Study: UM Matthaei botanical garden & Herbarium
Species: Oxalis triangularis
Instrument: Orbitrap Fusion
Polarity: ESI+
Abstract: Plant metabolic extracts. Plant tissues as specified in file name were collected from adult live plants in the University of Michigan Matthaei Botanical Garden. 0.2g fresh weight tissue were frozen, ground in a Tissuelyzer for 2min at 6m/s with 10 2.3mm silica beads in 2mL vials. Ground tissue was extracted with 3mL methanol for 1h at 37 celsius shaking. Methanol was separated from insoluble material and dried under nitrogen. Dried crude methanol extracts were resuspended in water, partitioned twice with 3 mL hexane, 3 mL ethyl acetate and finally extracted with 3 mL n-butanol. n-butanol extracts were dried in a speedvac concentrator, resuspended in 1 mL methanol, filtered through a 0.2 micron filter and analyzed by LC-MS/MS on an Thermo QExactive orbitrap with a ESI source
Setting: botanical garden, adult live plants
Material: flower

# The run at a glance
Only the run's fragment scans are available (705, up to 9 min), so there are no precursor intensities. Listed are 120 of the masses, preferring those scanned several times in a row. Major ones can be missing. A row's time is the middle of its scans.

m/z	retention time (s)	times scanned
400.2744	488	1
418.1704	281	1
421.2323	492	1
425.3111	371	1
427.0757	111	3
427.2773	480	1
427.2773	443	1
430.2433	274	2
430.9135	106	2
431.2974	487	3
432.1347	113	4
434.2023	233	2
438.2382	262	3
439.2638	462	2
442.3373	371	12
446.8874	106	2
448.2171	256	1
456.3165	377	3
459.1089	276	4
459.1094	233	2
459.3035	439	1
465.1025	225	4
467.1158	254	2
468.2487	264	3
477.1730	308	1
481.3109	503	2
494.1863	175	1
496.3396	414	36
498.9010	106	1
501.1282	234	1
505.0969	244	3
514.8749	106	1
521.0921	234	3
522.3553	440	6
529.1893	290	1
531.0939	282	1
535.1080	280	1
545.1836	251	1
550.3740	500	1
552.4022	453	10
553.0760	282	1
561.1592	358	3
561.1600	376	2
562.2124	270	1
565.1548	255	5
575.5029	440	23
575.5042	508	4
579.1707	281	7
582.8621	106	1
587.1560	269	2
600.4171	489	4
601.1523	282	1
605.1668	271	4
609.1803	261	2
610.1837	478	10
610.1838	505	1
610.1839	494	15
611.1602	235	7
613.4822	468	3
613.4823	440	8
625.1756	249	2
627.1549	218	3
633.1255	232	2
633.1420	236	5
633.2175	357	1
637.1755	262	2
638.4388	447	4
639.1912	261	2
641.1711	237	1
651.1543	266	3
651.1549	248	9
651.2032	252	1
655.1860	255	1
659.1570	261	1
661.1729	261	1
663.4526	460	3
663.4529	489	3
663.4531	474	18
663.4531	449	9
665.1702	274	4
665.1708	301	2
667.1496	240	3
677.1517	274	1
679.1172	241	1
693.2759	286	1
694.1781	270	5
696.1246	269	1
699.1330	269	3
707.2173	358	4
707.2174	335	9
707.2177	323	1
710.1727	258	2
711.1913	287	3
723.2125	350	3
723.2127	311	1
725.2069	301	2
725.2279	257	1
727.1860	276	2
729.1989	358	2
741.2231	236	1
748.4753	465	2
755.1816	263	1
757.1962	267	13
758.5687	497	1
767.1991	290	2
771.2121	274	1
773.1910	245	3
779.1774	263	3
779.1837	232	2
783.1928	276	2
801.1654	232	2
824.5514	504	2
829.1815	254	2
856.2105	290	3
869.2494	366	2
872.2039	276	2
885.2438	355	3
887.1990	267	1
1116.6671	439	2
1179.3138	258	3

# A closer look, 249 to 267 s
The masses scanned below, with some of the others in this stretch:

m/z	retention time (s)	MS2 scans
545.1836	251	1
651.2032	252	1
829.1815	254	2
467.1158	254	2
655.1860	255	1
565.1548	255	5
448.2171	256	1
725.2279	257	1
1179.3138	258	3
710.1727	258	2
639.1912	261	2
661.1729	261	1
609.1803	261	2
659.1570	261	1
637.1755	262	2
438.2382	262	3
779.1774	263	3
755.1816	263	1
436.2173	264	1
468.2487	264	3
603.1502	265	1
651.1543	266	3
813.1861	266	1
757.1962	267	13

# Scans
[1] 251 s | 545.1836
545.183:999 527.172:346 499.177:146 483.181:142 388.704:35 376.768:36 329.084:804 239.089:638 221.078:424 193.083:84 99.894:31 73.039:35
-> Likely formula C22H34O14 ([M+Na]+, ion C22H34NaO14+).
Annotated peaks:
- 193.083: C9H14NaO3+
- 221.078: C10H14NaO4+
- 239.089: C10H16NaO5+
- 329.084: C12H18NaO9+
- 499.177: C21H32NaO12+ (CH2O2 lost)
- 527.172: C22H32NaO13+ (H2O lost)
- 545.183: precursor

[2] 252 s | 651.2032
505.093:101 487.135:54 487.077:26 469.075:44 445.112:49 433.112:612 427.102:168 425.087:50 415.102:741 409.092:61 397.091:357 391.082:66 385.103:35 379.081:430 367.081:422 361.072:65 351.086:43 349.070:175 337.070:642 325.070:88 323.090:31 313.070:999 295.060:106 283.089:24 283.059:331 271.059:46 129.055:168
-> Ion formula probably C29H35N2O15+.
Annotated peaks:
- 129.055: C6H9O3+
- 271.059: C15H11O5+
- 283.059: C16H11O5+
- 295.060: C17H11O5+
- 313.070: C17H13O6+
- 325.070: C18H13O6+
- 337.070: C19H13O6+
- 349.070: C20H13O6+
- 351.086: C20H15O6+
- 361.072: C9H17N2O13+
- 367.081: C20H15O7+
- 379.081: C21H15O7+
- 391.082: C10H19N2O14+
- 397.091: C21H17O8+
- 415.102: C21H19O9+
- 425.087: C22H17O9+
- 427.102: C22H19O9+
- 433.112: C21H21O10+
- 445.112: C22H21O10+
- 469.075: C18H17N2O13+
- 487.135: C23H23N2O10+
- 505.093: C18H21N2O15+

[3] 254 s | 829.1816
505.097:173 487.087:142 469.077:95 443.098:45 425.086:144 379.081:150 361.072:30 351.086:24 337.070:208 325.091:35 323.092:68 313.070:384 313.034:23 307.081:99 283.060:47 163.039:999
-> Likely formula C36H38O21 ([M+Na]+, ion C36H38NaO21+). Another ion of the same compound would help confirm this.
Annotated peaks:
- 163.039: C9H7O3+
- 283.060: C16H11O5+
- 307.081: C15H15O7+
- 323.092: C19H15O5+
- 443.098: C22H19O10+

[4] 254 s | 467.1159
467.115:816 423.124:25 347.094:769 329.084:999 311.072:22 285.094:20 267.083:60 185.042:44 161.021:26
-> Likely formula C19H24O12 ([M+Na]+, ion C19H24NaO12+).
Annotated peaks:
- 185.042: C6H10NaO5+
- 267.083: C11H16NaO6+
- 329.084: C12H18NaO9+
- 347.094: C12H20NaO10+
- 467.115: precursor

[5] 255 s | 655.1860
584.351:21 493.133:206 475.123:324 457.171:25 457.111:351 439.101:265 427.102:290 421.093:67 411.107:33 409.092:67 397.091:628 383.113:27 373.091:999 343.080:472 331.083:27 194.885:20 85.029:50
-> Composition C29H35O17+; not identified further. Class: Flavonoids.
Annotated peaks:
- 85.029: C4H5O2+
- 343.080: C18H15O7+
- 373.091: C19H17O8+
- 397.091: C21H17O8+
- 427.102: C22H19O9+
- 457.111: C23H21O10+
- 475.123: C23H23O11+
- 493.133: C23H25O12+

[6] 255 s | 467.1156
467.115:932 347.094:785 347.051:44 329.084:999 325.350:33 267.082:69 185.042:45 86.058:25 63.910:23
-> Likely formula C19H24O12 ([M+Na]+, ion C19H24NaO12+).
Annotated peaks:
- 185.042: C6H10NaO5+
- 329.084: C12H18NaO9+
- 347.094: C12H20NaO10+
- 467.115: precursor

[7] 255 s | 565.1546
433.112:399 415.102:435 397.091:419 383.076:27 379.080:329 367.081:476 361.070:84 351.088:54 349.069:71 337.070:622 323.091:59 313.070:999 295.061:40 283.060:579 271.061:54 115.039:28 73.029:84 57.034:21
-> Likely formula C26H28O14 ([M+H]+, ion C26H29O14+).
Chance of each structure for C26H28O14 [M+H]+:
- O=c1cc(-c2ccc(O)cc2)oc2c(C3OC(CO)C(O)C(O)C3OC3OCC(O)C(O)C3O)c(O)cc(O)c12: 0.34
- Isovitexin 2''-O-arabinoside, O=c1cc(-c2ccc(O)cc2)oc2cc(O)c(C3OC(CO)C(O)C(O)C3OC3OCC(O)C(O)C3O)c(O)c12: 0.13
- something else: 0.53
Annotated peaks:
- 73.029: C3H5O2+
- 271.061: C15H11O5+
- 283.060: C16H11O5+
- 295.061: C17H11O5+
- 313.070: C17H13O6+
- 323.091: C19H15O5+
- 337.070: C19H13O6+
- 351.088: C20H15O6+
- 367.081: C20H15O7+
- 397.091: C21H17O8+
- 415.102: C21H19O9+
- 433.112: C21H21O10+

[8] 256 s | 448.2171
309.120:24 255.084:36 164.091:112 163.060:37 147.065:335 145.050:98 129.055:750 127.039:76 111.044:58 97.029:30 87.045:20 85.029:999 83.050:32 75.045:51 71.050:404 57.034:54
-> Tentatively CC1OC(OC2C(O)C(CO)OC(OCCc3ccccc3)C2O)C(O)C(O)C1O or a related isomer (C20H30O10, [M+NH4]+).
Annotated peaks:
- 57.034: C3H5O+
- 71.050: C4H7O+
- 75.045: C3H7O2+
- 85.029: C4H5O2+
- 111.044: C6H7O2+
- 127.039: C6H7O3+
- 129.055: C6H9O3+
- 145.050: C6H9O4+
- 147.065: C6H11O4+
- 164.091: C6H14NO4+

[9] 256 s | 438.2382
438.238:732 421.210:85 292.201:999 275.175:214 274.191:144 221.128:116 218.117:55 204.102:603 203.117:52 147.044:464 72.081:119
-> Composition C25H32N3O4+; not identified further.
Annotated peaks:
- 72.081: C4H10N+
- 147.044: C9H7O2+
- 203.117: C12H15N2O+
- 204.102: C12H14NO2+
- 218.117: C13H16NO2+
- 221.128: C12H17N2O2+
- 274.191: C16H24N3O+
- 275.175: C16H23N2O2+
- 292.201: C16H26N3O2+
- 438.238: precursor

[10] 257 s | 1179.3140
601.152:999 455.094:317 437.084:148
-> Ion formula probably C54H60NaO28+. Some main peaks are unassigned, so the spectrum may be mixed.

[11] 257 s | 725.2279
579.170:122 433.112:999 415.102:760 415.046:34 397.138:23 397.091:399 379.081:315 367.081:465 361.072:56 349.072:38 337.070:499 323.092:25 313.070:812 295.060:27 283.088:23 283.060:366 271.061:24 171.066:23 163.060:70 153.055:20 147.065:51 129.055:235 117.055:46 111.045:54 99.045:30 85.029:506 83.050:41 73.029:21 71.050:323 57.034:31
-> Likely formula C33H40O18 ([M+H]+, ion C33H41O18+).
Annotated peaks:
- 71.050: C4H7O+
- 83.050: C5H7O+
- 85.029: C4H5O2+
- 111.045: C6H7O2+
- 117.055: C5H9O3+
- 129.055: C6H9O3+
- 147.065: C6H11O4+
- 163.060: C6H11O5+
- 283.060: C16H11O5+
- 313.070: C17H13O6+
- 337.070: C19H13O6+
- 361.072: C21H13O6+
- 367.081: C20H15O7+
- 379.081: C21H15O7+
- 397.091: C21H17O8+
- 415.102: C21H19O9+
- 433.112: C21H21O10+
- 579.170: C27H31O14+

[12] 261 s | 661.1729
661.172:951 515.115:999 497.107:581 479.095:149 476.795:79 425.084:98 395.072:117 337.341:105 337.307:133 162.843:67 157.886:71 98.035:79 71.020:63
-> Likely formula C29H34O16 ([M+Na]+, ion C29H34NaO16+).
Annotated peaks:
- 425.084: C20H18NaO9+
- 479.095: C23H20NaO10+
- 497.107: C23H22NaO11+
- 515.115: C23H24NaO12+
- 661.172: precursor

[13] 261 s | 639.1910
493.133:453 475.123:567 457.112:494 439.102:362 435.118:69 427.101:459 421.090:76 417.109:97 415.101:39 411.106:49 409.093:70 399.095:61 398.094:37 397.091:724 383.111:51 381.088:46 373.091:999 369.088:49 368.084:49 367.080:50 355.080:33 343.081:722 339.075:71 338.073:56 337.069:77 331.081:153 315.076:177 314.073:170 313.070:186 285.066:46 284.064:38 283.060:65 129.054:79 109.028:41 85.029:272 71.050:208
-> Comes out with scan 12, and together they fit one molecule, C29H34O16, as [M+Na]+ there and [M+H]+ here. That would make the ion C29H35O16+.
Annotated peaks:
- 71.050: C4H7O+
- 85.029: C4H5O2+
- 129.054: C6H9O3+
- 331.081: C17H15O7+
- 343.081: C18H15O7+
- 355.080: C19H15O7+
- 373.091: C19H17O8+
- 383.111: C21H19O7+
- 397.091: C21H17O8+
- 411.106: C22H19O8+
- 427.101: C22H19O9+
- 457.112: C23H21O10+
- 475.123: C23H23O11+

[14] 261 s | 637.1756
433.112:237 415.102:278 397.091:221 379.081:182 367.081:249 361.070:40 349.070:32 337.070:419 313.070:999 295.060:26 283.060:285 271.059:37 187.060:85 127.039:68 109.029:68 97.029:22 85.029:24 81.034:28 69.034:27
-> Level 3: related to the [M+H]+ ion of Vitexin 2''-O-beta-D-glucoside, O=c1cc(-c2ccc(O)cc2)oc2c(C3OC(CO)C(O)C(O)C3OC3OC(CO)C(O)C(O)C3O)c(O)cc(O)c12, with +C2H2O (+42.0106 Da). That gives C29H32O16 ([M+H]+). The link is tentative.
Annotated peaks:
- 69.034: C4H5O+
- 81.034: C5H5O+
- 85.029: C4H5O2+
- 97.029: C5H5O2+
- 109.029: C6H5O2+
- 127.039: C6H7O3+
- 271.059: C15H11O5+
- 283.060: C16H11O5+
- 295.060: C17H11O5+
- 313.070: C17H13O6+
- 337.070: C19H13O6+
- 349.070: C20H13O6+
- 367.081: C20H15O7+
- 379.081: C21H15O7+
- 397.091: C21H17O8+
- 415.102: C21H19O9+
- 433.112: C21H21O10+

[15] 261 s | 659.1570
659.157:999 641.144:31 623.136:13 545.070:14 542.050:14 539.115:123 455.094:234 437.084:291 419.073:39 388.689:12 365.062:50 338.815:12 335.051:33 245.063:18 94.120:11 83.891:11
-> Appears at about the same time as scan 14, and together they fit one molecule, C29H32O16, as [M+H]+ there and [M+Na]+ here. That would make the ion C29H32NaO16+.
Annotated peaks:
- 245.063: C8H14NaO7+
- 335.051: C17H12NaO6+
- 365.062: C18H14NaO7+
- 419.073: C21H16NaO8+
- 437.084: C21H18NaO9+
- 455.094: C21H20NaO10+
- 539.115: C25H24NaO12+
- 659.157: precursor

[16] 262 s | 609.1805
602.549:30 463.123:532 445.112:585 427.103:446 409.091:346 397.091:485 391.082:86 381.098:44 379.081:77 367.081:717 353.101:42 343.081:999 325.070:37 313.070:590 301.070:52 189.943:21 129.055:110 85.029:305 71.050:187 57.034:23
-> Tentatively COc1cc(-c2cc(=O)c3c(O)c(C4OC(CO)C(O)C(O)C4OC4OC(C)C(O)C(O)C4O)c(O)cc3o2)ccc1O or a related isomer (C28H32O15, [M+H]+).
Chance of each structure for C28H32O15 [M+H]+:
- COc1cc(-c2cc(=O)c3c(O)c(C4OC(CO)C(O)C(O)C4OC4OC(C)C(O)C(O)C4O)c(O)cc3o2)ccc1O: 0.08
- COc1ccc(-c2cc(=O)c3c(O)c(C4OC(CO)C(O)C(O)C4OC4OC(C)C(O)C(O)C4O)c(O)cc3o2)cc1O (in silico): 0.05
- COc1cc2oc(-c3ccc(O)c(O)c3)cc(=O)c2c(O)c1C1OC(CO)C(O)C(O)C1OC1OC(C)C(O)C(O)C1O: 0.03
- something else: 0.84
Annotated peaks:
- 71.050: C4H7O+
- 85.029: C4H5O2+
- 129.055: C6H9O3+
- 301.070: C16H13O6+
- 313.070: C17H13O6+
- 343.081: C18H15O7+
- 353.101: C20H17O6+
- 367.081: C20H15O7+
- 381.098: C21H17O7+
- 397.091: C21H17O8+
- 427.103: C22H19O9+
- 445.112: C22H21O10+
- 463.123: C22H23O11+

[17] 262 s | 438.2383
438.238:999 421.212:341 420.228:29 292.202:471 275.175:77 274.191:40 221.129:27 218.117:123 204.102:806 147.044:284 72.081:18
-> Composition C25H32N3O4+; not identified further.
Annotated peaks:
- 147.044: C9H7O2+
- 204.102: C12H14NO2+
- 218.117: C13H16NO2+
- 274.191: C16H24N3O+
- 275.175: C16H23N2O2+
- 292.202: C16H26N3O2+
- 421.212: C25H29N2O4+ (NH3 lost)
- 438.238: precursor

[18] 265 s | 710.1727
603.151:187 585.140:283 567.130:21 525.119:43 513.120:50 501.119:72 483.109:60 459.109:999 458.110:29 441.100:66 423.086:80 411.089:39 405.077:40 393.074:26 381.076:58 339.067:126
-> Ranked ion formulas (unconfirmed): C34H32NO16+, score 0.59. Top candidate: [M+NH4]+ of C34H28O16. If C34H32NO16+: fragments: 603.151 C32H27O12+, 585.140 C32H25O11+, 525.119 C30H21O9+, 513.120 C29H21O9+, 501.119 C28H21O9+, 483.109 C28H19O8+, 459.109 C26H19O8+, 423.086 C26H15O6+, 381.076 C24H13O5+.

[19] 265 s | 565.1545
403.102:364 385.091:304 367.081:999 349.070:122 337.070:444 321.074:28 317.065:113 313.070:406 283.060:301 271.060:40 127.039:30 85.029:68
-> Tentatively O=c1cc(-c2ccc(O)cc2)oc2cc(OC3OC(CO)C(O)C(O)C3O)c(C3OCC(O)C(O)C3O)c(O)c12 or a related isomer (C26H28O14, [M+H]+). Class: Flavonoids.
Annotated peaks:
- 85.029: C4H5O2+
- 271.060: C15H11O5+
- 283.060: C16H11O5+
- 313.070: C17H13O6+
- 317.065: C16H13O7+
- 337.070: C19H13O6+
- 367.081: C20H15O7+
- 385.091: C20H17O8+
- 403.102: C20H19O9+

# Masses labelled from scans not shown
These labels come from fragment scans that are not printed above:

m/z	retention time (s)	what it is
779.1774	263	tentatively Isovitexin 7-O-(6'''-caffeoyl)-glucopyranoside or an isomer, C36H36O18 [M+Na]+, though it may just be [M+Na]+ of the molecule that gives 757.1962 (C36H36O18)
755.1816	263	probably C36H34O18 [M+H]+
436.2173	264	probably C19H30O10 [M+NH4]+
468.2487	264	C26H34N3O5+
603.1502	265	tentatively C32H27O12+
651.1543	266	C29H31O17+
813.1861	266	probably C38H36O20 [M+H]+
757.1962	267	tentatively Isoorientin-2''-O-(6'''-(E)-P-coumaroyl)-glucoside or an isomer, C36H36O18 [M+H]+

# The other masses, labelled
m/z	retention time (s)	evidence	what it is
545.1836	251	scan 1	probably C22H34O14 [M+Na]+
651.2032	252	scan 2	tentatively C29H35N2O15+
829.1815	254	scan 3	probably C36H38O21 [M+Na]+
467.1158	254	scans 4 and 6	probably C19H24O12 [M+Na]+
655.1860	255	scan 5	C29H35O17+
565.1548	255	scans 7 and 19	tentatively O=c1cc(-c2ccc(O)cc2)oc2cc(OC3OC(CO)C(O)C(O)C3O)c(C3OCC(O)C(O)C3O)c(O)c12 or an isomer, C26H28O14 [M+H]+
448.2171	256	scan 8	tentatively CC1OC(OC2C(O)C(CO)OC(OCCc3ccccc3)C2O)C(O)C(O)C1O or an isomer, C20H30O10 [M+NH4]+
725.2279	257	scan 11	probably C33H40O18 [M+H]+
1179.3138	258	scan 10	tentatively C54H60NaO28+ (the spectrum may be mixed)
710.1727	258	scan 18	unlabelled
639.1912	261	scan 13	probably C29H34O16 [M+H]+
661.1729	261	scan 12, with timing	probably [M+Na]+ of the molecule that gives 639.1912 (C29H34O16)
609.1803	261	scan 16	tentatively COc1cc(-c2cc(=O)c3c(O)c(C4OC(CO)C(O)C(O)C4OC4OC(C)C(O)C(O)C4O)c(O)cc3o2)ccc1O or an isomer, C28H32O15 [M+H]+
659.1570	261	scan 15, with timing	probably [M+Na]+ of the molecule that gives 637.1755 (C29H32O16)
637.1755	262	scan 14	probably C29H32O16 [M+H]+
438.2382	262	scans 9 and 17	C25H32N3O4+

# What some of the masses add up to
- At 261 s, 2 masses probably come from one molecule, C29H34O16: 639.1912 [M+H]+ and 661.1729 [M+Na]+.
- At 262 s, 2 masses probably come from one molecule, C29H32O16: 637.1755 [M+H]+ and 659.1570 [M+Na]+.